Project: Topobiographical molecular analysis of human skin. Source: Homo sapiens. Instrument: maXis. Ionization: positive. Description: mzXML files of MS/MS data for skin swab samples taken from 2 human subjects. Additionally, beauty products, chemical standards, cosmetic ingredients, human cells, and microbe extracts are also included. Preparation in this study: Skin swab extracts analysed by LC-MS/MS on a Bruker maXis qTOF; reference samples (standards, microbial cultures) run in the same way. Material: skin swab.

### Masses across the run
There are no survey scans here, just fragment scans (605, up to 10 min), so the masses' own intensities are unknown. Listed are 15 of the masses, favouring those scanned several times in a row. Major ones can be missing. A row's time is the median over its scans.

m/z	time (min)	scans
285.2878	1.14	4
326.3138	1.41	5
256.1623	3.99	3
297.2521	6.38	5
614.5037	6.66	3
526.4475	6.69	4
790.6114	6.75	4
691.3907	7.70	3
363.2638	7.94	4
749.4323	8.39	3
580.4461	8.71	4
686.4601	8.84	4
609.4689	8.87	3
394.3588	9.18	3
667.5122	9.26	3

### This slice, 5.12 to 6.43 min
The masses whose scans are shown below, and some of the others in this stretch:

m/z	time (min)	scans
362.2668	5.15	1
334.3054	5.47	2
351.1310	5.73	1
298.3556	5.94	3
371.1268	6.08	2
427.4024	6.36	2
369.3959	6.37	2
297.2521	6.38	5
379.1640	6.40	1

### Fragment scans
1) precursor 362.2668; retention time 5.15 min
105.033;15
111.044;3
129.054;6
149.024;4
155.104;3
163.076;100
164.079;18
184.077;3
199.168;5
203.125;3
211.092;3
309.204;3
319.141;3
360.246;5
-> Tentative composition C22H36NO3+. (p = 0.60).
Fragment ions: 105.033 = C7H5O+; 129.054 = C6H9O3+; 163.076 = C10H11O2+; 199.168 = C12H23O2+

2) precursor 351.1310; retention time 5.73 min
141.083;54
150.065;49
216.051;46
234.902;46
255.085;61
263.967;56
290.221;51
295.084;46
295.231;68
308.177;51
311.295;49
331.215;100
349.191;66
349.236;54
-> Tentative composition C18H20N2NaO4+. Another ion of the same compound would help confirm this.

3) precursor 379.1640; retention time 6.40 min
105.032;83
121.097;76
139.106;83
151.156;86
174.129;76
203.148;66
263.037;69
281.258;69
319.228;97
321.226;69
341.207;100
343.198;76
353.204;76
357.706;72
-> Tentative composition C20H24N2NaO4+. Another ion of the same compound would help confirm this.

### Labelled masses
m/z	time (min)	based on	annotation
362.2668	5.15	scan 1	tentatively C22H36NO3+
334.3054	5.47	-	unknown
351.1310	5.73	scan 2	tentatively C18H20N2NaO4+
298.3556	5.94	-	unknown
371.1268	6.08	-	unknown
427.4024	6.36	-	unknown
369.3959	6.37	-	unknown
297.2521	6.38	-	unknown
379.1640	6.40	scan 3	tentatively C20H24N2NaO4+